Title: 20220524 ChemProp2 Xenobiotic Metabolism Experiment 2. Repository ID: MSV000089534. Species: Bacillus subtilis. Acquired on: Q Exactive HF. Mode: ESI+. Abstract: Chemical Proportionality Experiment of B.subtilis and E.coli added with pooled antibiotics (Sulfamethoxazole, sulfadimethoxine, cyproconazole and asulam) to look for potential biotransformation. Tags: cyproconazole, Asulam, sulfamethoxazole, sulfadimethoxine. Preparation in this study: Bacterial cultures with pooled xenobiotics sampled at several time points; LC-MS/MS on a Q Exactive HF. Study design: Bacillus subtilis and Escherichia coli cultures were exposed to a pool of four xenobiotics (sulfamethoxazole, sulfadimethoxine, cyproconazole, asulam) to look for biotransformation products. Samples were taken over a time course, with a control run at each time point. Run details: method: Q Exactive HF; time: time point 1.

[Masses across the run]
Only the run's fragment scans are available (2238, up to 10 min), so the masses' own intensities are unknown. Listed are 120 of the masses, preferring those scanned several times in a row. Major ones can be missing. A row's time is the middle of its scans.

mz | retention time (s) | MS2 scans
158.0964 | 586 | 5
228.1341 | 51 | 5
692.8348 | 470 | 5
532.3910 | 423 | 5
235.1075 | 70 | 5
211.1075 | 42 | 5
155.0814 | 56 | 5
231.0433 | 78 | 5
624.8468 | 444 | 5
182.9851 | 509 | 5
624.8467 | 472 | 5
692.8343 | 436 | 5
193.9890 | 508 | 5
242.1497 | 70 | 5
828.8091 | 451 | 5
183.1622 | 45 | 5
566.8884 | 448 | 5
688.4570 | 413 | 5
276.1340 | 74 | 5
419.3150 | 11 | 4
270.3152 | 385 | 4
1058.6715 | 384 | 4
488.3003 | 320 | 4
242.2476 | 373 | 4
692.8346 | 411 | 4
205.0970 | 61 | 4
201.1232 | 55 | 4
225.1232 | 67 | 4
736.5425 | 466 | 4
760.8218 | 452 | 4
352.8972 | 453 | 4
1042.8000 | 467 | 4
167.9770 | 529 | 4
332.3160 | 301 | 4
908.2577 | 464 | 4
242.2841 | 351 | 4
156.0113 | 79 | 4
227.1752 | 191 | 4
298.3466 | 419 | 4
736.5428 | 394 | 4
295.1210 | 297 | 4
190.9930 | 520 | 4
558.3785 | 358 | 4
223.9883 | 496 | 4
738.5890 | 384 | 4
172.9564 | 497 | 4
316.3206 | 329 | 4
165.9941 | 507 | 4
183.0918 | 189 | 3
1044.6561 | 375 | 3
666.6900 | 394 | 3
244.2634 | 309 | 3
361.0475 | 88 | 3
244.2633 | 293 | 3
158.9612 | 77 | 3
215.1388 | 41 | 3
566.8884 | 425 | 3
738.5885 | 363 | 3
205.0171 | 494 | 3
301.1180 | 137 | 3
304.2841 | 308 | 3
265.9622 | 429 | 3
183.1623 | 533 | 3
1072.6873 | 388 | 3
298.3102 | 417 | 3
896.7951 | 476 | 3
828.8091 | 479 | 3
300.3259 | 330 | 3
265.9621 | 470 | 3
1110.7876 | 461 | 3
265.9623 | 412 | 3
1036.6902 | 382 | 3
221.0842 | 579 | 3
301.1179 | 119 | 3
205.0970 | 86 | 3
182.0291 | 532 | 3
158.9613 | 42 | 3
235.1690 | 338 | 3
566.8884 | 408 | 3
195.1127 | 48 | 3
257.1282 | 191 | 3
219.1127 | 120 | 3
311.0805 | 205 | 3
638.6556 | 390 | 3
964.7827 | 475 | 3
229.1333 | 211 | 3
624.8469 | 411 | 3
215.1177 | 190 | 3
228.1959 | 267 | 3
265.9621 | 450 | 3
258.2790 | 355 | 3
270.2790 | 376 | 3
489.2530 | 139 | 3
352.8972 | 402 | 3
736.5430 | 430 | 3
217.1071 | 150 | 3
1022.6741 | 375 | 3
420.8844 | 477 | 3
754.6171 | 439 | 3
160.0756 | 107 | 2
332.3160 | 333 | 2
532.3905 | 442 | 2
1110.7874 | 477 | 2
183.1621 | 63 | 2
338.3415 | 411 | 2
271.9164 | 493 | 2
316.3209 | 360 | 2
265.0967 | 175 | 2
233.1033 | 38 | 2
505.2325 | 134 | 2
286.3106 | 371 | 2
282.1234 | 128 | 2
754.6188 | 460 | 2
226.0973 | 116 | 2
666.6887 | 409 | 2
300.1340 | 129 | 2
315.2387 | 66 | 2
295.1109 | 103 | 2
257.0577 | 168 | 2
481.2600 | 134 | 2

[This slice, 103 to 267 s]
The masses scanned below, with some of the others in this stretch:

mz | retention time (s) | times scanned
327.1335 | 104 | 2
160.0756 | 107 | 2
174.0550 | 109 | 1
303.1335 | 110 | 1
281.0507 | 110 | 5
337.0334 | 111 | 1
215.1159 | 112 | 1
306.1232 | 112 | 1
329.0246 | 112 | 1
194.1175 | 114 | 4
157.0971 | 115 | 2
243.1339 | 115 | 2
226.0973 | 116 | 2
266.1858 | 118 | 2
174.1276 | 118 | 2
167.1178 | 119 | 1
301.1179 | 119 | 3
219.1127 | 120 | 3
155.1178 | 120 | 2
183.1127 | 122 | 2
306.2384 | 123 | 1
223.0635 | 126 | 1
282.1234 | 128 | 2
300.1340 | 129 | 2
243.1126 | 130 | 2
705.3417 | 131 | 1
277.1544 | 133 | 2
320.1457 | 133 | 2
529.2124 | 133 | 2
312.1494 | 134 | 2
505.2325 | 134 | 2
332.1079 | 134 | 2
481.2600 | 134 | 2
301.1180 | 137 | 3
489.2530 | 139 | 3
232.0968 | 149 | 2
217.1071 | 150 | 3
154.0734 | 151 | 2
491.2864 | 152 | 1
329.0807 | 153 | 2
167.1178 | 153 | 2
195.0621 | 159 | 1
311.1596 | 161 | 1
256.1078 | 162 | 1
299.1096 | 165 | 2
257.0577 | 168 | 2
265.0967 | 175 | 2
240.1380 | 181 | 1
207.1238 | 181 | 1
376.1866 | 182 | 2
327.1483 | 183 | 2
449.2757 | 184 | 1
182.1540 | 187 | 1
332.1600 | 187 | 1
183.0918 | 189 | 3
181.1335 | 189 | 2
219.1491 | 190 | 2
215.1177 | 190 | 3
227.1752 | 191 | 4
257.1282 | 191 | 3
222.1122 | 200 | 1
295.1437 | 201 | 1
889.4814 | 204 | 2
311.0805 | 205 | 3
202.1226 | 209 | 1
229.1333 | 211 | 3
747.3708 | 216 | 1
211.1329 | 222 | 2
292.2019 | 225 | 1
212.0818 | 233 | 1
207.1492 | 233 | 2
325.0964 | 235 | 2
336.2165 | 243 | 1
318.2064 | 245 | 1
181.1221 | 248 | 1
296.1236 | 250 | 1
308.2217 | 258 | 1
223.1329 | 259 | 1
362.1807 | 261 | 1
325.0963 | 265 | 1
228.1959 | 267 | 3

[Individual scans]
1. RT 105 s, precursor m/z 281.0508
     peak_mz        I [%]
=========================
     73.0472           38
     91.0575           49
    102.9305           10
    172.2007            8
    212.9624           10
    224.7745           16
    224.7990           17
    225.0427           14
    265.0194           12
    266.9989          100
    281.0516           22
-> Reads as siloxane background ion.

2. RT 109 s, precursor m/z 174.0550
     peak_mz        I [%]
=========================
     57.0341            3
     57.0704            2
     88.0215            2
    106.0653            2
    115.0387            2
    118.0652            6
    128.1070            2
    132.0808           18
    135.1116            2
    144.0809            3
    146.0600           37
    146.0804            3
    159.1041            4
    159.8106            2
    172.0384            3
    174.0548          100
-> Tentative composition C10H8NO2+.
Peaks: m/z 118.0652 C8H8N+ (C2O2 lost) | m/z 146.0600 C9H8NO+ (CO lost) | m/z 174.0548 C10H8NO2+ precursor

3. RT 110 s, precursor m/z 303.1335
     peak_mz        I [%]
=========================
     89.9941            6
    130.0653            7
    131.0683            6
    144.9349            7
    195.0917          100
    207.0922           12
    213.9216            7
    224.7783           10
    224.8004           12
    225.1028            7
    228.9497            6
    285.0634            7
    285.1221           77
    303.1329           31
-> [M+H]+ of C16H18N2O4; best candidate, uncertain: Aspergillspin B, OCC(O)C(O)CC(O)c1nccc2c1[nH]c1ccccc12. Likely class: Harmala alkaloids. A better scan would help confirm this.
Peaks: m/z 130.0653 C9H8N+ (C7H11NO4 lost) | m/z 195.0917 C13H11N2+ (C3H8O4 lost) | m/z 207.0922 C14H11N2+ | m/z 225.1028 C14H13N2O+ (C2H6O3 lost) | m/z 303.1329 C16H19N2O4+ precursor
Possible structures for C16H18N2O4 [M+H]+ (probability): Aspergillspin B, OCC(O)C(O)CC(O)c1nccc2c1[nH]c1ccccc12 (0.57) | other (0.43)

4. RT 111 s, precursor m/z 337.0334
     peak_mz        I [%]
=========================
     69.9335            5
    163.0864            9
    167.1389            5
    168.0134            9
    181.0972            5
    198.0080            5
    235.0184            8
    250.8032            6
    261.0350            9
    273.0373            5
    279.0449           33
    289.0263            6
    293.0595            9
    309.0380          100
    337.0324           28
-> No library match. No confident formula. Neutral losses: CO to 309.0380.

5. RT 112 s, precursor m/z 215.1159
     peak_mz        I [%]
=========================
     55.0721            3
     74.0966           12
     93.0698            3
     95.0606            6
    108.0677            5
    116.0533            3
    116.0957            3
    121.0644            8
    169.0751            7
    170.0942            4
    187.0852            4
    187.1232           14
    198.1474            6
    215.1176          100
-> C13H15N2O+; most likely C13H14N2O as [M+H]+. No structure assigned.

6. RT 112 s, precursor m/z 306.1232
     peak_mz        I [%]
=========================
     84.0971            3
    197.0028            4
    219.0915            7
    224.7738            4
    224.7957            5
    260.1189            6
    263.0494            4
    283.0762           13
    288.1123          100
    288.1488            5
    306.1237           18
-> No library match. Candidate ion formulas, none certain: C9H26NO6P2+ 0.52. Under C9H26NO6P2+: fragment formulas: 288.1123 C9H24NO5P2+, 219.0915 C6H21O4P2+. Neutral losses: H2O to 288.1123.

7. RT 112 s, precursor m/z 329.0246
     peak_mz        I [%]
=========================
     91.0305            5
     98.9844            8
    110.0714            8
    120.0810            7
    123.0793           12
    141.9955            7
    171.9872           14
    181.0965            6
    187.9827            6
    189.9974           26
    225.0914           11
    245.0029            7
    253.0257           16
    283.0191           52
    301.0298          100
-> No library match. No confident formula. Neutral losses: CO to 301.0298, CH2O2 to 283.0191. Small ions: 120.0810 C8H10N+, 110.0714 C5H8N3+.

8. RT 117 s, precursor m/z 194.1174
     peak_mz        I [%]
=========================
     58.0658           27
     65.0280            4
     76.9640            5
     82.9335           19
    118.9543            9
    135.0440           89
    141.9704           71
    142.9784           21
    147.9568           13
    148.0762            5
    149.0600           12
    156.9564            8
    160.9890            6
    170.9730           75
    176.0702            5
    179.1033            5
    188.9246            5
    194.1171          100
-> Ion formula C11H16NO2+; adduct and structure open. A better scan would help confirm this.

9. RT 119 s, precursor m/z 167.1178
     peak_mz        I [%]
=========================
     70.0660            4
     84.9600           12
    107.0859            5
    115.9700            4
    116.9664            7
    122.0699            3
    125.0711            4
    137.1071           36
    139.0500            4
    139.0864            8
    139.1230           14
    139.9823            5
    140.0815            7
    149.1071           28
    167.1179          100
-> C9H15N2O+; most likely C9H14N2O as [M+H]+. No structure assigned.
Peaks: m/z 70.0660 C4H8N+ (C5H7NO lost) | m/z 107.0859 C8H11+ (CH4N2O lost) | m/z 125.0711 C6H9N2O+ (C3H6 lost) | m/z 137.1071 C8H13N2+ (CH2O lost) | m/z 139.0864 C7H11N2O+ (C2H4 lost) | m/z 139.1230 C8H15N2+ (CO lost) | m/z 149.1071 C9H13N2+ (H2O lost) | m/z 167.1179 C9H15N2O+ precursor

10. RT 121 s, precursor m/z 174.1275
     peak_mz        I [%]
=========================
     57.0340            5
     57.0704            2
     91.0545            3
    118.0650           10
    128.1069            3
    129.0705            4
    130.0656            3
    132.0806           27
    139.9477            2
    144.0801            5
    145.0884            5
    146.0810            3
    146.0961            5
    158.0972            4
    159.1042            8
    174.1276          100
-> [M+H]+ of C12H15N, probably 2,2,4-Trimethyl-1,2-dihydroquinoline, CC1=CC(C)(C)Nc2ccccc21.
Peaks: m/z 57.0704 C4H9+ (C8H7N lost) | m/z 91.0545 C7H7+ (C5H9N lost) | m/z 118.0650 C8H8N+ (C4H8 lost) | m/z 129.0705 C10H9+ (C2H7N lost) | m/z 130.0656 C9H8N+ (C3H8 lost) | m/z 132.0806 C9H10N+ (C3H6 lost) | m/z 144.0801 C10H10N+ (C2H6 lost) | m/z 145.0884 C10H11N+• | m/z 146.0961 C10H12N+ (C2H4 lost) | m/z 158.0972 C11H12N+ (CH4 lost) | m/z 159.1042 C11H13N+• | m/z 174.1276 C12H16N+ precursor
Possible structures for C12H15N [M+H]+ (probability): 2,2,4-Trimethyl-1,2-dihydroquinoline, CC1=CC(C)(C)Nc2ccccc21 (0.74) | other (0.26)

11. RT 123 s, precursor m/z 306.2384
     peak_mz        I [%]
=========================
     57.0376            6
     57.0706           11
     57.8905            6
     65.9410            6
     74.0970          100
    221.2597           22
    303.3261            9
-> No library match. Candidate ion formulas, none certain: C14H32N3O4+ 0.11. Small ions: 74.0970 C4H12N+.

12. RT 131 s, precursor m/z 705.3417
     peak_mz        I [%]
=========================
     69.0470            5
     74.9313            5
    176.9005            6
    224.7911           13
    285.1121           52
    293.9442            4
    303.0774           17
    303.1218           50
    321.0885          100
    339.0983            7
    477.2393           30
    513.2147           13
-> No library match. Candidate ion formulas, none certain: C36H53N2O10S+ 0.14.

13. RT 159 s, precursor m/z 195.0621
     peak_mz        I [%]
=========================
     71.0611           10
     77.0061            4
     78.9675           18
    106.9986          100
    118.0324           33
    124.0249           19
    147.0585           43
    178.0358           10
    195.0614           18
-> C6H15N2OS2+; most likely C6H14N2OS2 as [M+H]+. No structure assigned.
Peaks: m/z 71.0611 C3H7N2+ (C3H8OS2 lost) | m/z 77.0061 C2H5OS+ (C4H10N2S lost) | m/z 78.9675 CH3S2+ (C5H12N2O lost) | m/z 106.9986 C3H7S2+ (C3H8N2O lost) | m/z 118.0324 C4H8NOS+ (C2H7NS lost) | m/z 124.0249 C3H10NS2+ (C3H5NO lost) | m/z 147.0585 C5H11N2OS+ (CH4S lost) | m/z 178.0358 C6H12NOS2+ (NH3 lost) | m/z 195.0614 C6H15N2OS2+ precursor

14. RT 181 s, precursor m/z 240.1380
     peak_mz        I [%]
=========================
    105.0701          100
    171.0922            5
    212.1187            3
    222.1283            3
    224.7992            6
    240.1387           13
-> Ion formula C16H18NO+; adduct and structure open.
Peaks: m/z 105.0701 C8H9+ (C8H9NO lost) | m/z 240.1387 C16H18NO+ precursor

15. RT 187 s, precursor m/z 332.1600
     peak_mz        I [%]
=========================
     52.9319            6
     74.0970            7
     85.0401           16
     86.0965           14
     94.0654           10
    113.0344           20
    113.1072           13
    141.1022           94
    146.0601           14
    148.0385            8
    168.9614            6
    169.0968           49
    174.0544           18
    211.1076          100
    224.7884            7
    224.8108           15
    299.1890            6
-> Tentative composition C17H22N3O4+.
Peaks: m/z 74.0970 C4H12N+ | m/z 85.0401 C3H5N2O+ | m/z 86.0965 C5H12N+ | m/z 94.0654 C6H8N+ | m/z 113.0344 C4H5N2O2+ | m/z 113.1072 C6H13N2+ | m/z 141.1022 C7H13N2O+ (C10H9NO3 lost) | m/z 146.0601 C9H8NO+ (C8H14N2O3 lost) | m/z 148.0385 C8H6NO2+ (C9H16N2O2 lost) | m/z 169.0968 C8H13N2O2+ (C9H9NO2 lost) | m/z 174.0544 C10H8NO2+ (C7H14N2O2 lost) | m/z 211.1076 C10H15N2O3+ (C7H7NO lost)

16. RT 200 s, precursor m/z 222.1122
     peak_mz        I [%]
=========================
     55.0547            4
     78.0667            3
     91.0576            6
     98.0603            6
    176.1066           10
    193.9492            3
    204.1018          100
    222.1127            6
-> C12H16NO3+; most likely C12H15NO3 as [M+H]+. No structure assigned.
Peaks: m/z 55.0547 C4H7+ (C8H9NO3 lost) | m/z 98.0603 C5H8NO+ (C7H8O2 lost) | m/z 176.1066 C11H14NO+ (CH2O2 lost) | m/z 204.1018 C12H14NO2+ (H2O lost) | m/z 222.1127 C12H16NO3+ precursor

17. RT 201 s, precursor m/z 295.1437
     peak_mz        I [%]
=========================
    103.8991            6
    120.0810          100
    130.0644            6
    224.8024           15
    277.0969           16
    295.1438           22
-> C18H19N2O2+; most likely C18H18N2O2 as [M+H]+. No structure assigned.
Peaks: m/z 120.0810 C8H10N+ (C10H9NO2 lost) | m/z 130.0644 C9H8N+ (C9H11NO2 lost) | m/z 295.1438 C18H19N2O2+ precursor

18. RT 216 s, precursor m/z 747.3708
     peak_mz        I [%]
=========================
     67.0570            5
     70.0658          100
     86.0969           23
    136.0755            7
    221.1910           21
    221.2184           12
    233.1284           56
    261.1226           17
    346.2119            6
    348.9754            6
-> Ion formula C39H51N6O9+; adduct and structure open.
Peaks: m/z 70.0658 C4H8N+ | m/z 86.0969 C5H12N+ | m/z 136.0755 C8H10NO+ | m/z 221.1910 C15H25O+ | m/z 233.1284 C13H17N2O2+ | m/z 346.2119 C19H28N3O3+

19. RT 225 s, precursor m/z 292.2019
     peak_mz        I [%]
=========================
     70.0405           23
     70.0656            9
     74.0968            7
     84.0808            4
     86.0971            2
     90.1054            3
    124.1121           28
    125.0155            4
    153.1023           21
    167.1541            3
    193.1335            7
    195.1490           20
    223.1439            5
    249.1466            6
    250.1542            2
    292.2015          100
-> Formula only (level 4): C16H25N3O2, [M+H]+.
Peaks: m/z 70.0656 C4H8N+ | m/z 74.0968 C4H12N+ | m/z 84.0808 C5H10N+ | m/z 86.0971 C5H12N+ | m/z 124.1121 C8H14N+ (C8H12N2O2 lost) | m/z 153.1023 C8H13N2O+ (C8H13NO lost) | m/z 167.1541 C10H19N2+ (C6H7NO2 lost) | m/z 193.1335 C11H17N2O+ (C5H9NO lost) | m/z 195.1490 C11H19N2O+ (C5H7NO lost) | m/z 223.1439 C12H19N2O2+ (C4H7N lost) | m/z 249.1466 C13H19N3O2+• | m/z 250.1542 C13H20N3O2+ (C3H6 lost) | m/z 292.2015 C16H26N3O2+ precursor

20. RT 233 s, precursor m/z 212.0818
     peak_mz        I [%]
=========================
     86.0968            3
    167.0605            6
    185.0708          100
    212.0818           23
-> C12H10N3O+; most likely C12H9N3O as [M+H]+. No structure assigned.
Peaks: m/z 167.0605 C11H7N2+ (CH3NO lost) | m/z 185.0708 C11H9N2O+ (HCN lost) | m/z 212.0818 C12H10N3O+ precursor
Possible structures for C12H9N3O [M+H]+ (probability): 9H-Pyrido[3,4-b]indole-1-carboxamide, NC(=O)c1nccc2c1[nH]c1ccccc12 (0.25) | 9H-pyrido[3,4-b]indole-3-carboxamide, NC(=O)c1cc2c(cn1)[nH]c1ccccc12 (0.12) | other (0.63)

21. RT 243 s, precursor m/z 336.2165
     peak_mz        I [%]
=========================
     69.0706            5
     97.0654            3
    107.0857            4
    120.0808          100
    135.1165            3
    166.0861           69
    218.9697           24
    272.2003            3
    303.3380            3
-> C19H30NO4+; most likely C19H29NO4 as [M+H]+. No structure assigned. Likely class: Carboxylic acids and derivatives.
Peaks: m/z 69.0706 C5H9+ | m/z 120.0808 C8H10N+ | m/z 166.0861 C9H12NO2+ (C10H18O2 lost)
Possible structures for C19H29NO4 [M+H]+ (probability): CC(O)CCCCCCCC(=O)NC(Cc1ccccc1)C(=O)O (in silico) (0.09) | 3-hydroxydecanoyl phenylalanine, CCCCCCCC(O)CC(=O)NC(Cc1ccccc1)C(=O)O (in silico) (0.04) | other (0.87)

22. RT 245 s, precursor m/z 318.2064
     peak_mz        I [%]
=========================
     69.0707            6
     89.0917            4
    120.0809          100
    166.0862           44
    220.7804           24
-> Ion formula C19H28NO3+; adduct and structure open. Likely class: Carboxylic acids and derivatives.
Peaks: m/z 69.0707 C5H9+ | m/z 120.0809 C8H10N+ (C11H18O3 lost) | m/z 166.0862 C9H12NO2+ (C10H16O lost)

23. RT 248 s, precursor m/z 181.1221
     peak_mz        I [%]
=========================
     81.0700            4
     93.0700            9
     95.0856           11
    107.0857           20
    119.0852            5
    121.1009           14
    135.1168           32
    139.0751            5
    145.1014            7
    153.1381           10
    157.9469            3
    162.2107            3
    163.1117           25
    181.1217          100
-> Level 3: C11H16O2 | [M+H]+ | Dihydroactinidiolide or isomer | CC1(C)CCCC2(C)OC(=O)C=C12. Belongs to Organoheterocyclic compounds > Benzofurans.
Peaks: m/z 81.0700 C6H9+ (C5H8O2 lost) | m/z 93.0700 C7H9+ (C4H8O2 lost) | m/z 95.0856 C7H11+ (C4H6O2 lost) | m/z 107.0857 C8H11+ (C3H6O2 lost) | m/z 119.0852 C9H11+ (C2H6O2 lost) | m/z 121.1009 C9H13+ (C2H4O2 lost) | m/z 135.1168 C10H15+ (CH2O2 lost) | m/z 139.0751 C8H11O2+ (C3H6 lost) | m/z 145.1014 C11H13+ (2 H2O lost) | m/z 163.1117 C11H15O+ (H2O lost) | m/z 181.1217 C11H17O2+ precursor

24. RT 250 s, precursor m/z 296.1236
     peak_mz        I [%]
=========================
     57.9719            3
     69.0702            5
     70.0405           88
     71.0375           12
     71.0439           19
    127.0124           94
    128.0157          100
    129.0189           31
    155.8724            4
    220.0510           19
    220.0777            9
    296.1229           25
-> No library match. No confident formula. Small ions: 70.0405 C2H4N3+, 69.0702 C5H9+.

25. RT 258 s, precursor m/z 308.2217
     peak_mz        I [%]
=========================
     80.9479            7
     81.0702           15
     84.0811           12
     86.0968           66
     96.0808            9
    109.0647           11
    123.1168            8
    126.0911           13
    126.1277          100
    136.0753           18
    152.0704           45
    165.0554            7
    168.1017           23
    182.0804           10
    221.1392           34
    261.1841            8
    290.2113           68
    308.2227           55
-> C18H30NO3+; most likely C18H29NO3 as [M+H]+. No structure assigned.
Peaks: m/z 81.0702 C6H9+ | m/z 84.0811 C5H10N+ | m/z 86.0968 C5H12N+ | m/z 96.0808 C6H10N+ | m/z 109.0647 C7H9O+ (C11H21NO2 lost) | m/z 123.1168 C9H15+ (C9H15NO3 lost) | m/z 126.0911 C7H12NO+ (C11H18O2 lost) | m/z 126.1277 C8H16N+ (C10H14O3 lost) | m/z 136.0753 C8H10NO+ (C10H20O2 lost) | m/z 152.0704 C8H10NO2+ (C10H20O lost) | m/z 165.0554 C9H9O3+ (C9H21N lost) | m/z 168.1017 C9H14NO2+ (C9H16O lost) | m/z 182.0804 C9H12NO3+ (C9H18 lost) | m/z 290.2113 C18H28NO2+ (H2O lost) | m/z 308.2227 C18H30NO3+ precursor

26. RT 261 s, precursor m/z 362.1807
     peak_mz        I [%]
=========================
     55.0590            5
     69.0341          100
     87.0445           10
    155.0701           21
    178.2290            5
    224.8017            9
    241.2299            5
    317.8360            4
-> C16H28NO8+; most likely C16H24O8 as [M+NH4]+. No structure assigned.
Peaks: m/z 69.0341 C4H5O+ | m/z 87.0445 C4H7O2+ | m/z 155.0701 C8H11O3+
Possible structures for C16H24O8 [M+NH4]+ (probability): CC1CC(=O)OC(C)CC(=O)OC(C)CC(=O)OC(C)CC(=O)O1 (0.48) | CC=CC(=O)OC(C)CC(=O)OC(C)CC(=O)OC(C)CC(=O)O (in silico) (0.03) | other (0.49)

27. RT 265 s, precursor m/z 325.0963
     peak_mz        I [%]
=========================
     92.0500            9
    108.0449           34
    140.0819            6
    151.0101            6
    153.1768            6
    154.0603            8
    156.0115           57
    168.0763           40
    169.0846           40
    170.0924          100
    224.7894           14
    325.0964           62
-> C13H17N4O4S+; most likely C13H16N4O4S as [M+H]+. No structure assigned. Likely class: Benzene and substituted derivatives.
Peaks: m/z 92.0500 C6H6N+ | m/z 108.0449 C6H6NO+ | m/z 140.0819 C6H10N3O+ (C7H7NO3S lost) | m/z 154.0603 C6H8N3O2+ (C7H9NO2S lost) | m/z 156.0115 C6H6NO2S+ (C7H11N3O2 lost) | m/z 168.0763 C7H10N3O2+ (C6H7NO2S lost) | m/z 169.0846 C7H11N3O2+• | m/z 170.0924 C7H12N3O2+ (C6H5NO2S lost) | m/z 325.0964 C13H17N4O4S+ precursor
Possible structures for C13H16N4O4S [M+H]+ (probability): COc1cc(N(C)S(=O)(=O)c2ccc(N)cc2)nc(OC)n1 (0.24) | COc1cc(OC)nc(N(C)S(=O)(=O)c2ccc(N)cc2)n1 (0.06) | other (0.70)

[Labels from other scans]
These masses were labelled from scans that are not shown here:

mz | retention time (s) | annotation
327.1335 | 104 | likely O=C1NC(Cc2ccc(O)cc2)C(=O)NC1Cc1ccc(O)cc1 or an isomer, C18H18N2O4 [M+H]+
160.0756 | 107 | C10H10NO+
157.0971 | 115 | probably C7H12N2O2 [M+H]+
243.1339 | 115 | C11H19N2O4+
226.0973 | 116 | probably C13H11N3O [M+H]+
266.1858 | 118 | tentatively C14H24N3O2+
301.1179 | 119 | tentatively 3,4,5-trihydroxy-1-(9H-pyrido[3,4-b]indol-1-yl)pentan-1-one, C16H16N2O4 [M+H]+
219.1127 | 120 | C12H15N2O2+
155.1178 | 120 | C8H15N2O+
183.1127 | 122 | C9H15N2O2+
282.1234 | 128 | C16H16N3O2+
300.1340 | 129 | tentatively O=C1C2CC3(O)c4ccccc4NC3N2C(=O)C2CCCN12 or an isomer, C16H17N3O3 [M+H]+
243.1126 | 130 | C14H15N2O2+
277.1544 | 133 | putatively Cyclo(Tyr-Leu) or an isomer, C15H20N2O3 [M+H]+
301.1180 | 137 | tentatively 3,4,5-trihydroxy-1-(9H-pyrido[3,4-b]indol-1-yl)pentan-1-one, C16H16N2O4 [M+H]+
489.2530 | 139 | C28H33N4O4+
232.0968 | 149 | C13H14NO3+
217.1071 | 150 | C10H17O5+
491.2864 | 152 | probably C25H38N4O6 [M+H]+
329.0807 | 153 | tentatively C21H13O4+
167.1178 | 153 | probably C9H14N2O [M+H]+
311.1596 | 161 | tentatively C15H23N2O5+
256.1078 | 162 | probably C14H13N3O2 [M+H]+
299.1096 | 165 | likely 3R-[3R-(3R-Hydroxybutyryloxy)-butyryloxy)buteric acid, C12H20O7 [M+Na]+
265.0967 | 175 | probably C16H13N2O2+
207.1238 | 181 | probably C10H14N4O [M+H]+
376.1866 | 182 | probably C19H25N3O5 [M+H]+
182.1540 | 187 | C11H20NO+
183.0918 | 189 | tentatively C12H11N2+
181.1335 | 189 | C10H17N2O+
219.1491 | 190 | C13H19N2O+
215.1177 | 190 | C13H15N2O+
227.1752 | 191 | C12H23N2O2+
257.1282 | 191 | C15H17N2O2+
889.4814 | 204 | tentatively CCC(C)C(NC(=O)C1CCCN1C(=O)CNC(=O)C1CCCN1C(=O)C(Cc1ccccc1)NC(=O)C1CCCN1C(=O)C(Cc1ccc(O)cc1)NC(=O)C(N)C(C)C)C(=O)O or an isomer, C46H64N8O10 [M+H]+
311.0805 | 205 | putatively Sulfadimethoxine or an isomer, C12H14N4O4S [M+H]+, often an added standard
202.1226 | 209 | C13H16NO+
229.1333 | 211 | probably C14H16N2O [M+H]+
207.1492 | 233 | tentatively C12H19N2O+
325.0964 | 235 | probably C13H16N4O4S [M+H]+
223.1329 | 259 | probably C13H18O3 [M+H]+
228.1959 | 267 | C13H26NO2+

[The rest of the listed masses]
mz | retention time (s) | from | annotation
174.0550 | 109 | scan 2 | tentatively C10H8NO2+
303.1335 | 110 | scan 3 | tentatively Aspergillspin B, C16H18N2O4 [M+H]+
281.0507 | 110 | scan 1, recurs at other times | probably a siloxane background ion (perhaps background, or a peak's tail)
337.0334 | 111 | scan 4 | unassigned
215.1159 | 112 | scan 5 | probably C13H14N2O [M+H]+
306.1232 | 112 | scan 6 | unassigned
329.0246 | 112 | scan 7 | unassigned
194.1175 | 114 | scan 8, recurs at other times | probably C11H16NO2+ (perhaps background, or a peak's tail)
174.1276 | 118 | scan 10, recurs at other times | likely 2,2,4-Trimethyl-1,2-dihydroquinoline, C12H15N [M+H]+, usually a lab contaminant (perhaps background, or a peak's tail)
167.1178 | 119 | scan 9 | probably C9H14N2O [M+H]+
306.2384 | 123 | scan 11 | unassigned
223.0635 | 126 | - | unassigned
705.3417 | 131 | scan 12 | unassigned
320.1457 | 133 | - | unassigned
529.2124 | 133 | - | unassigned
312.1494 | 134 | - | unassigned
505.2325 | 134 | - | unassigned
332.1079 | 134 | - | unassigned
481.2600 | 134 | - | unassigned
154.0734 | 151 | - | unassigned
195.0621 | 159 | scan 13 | probably C6H14N2OS2 [M+H]+
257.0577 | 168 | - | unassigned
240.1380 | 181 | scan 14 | C16H18NO+
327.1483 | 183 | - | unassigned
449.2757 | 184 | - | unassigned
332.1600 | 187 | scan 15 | tentatively C17H22N3O4+
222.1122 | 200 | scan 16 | probably C12H15NO3 [M+H]+
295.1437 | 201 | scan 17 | probably C18H18N2O2 [M+H]+
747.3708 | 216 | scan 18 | C39H51N6O9+
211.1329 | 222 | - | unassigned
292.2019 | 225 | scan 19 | probably C16H25N3O2 [M+H]+
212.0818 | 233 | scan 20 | probably C12H9N3O [M+H]+
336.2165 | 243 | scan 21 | probably C19H29NO4 [M+H]+
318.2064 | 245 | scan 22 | C19H28NO3+
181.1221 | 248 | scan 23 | tentatively Dihydroactinidiolide or an isomer, C11H16O2 [M+H]+
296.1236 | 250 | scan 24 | unassigned
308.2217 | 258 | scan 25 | probably C18H29NO3 [M+H]+
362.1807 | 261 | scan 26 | probably C16H24O8 [M+NH4]+
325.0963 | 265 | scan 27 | probably C13H16N4O4S [M+H]+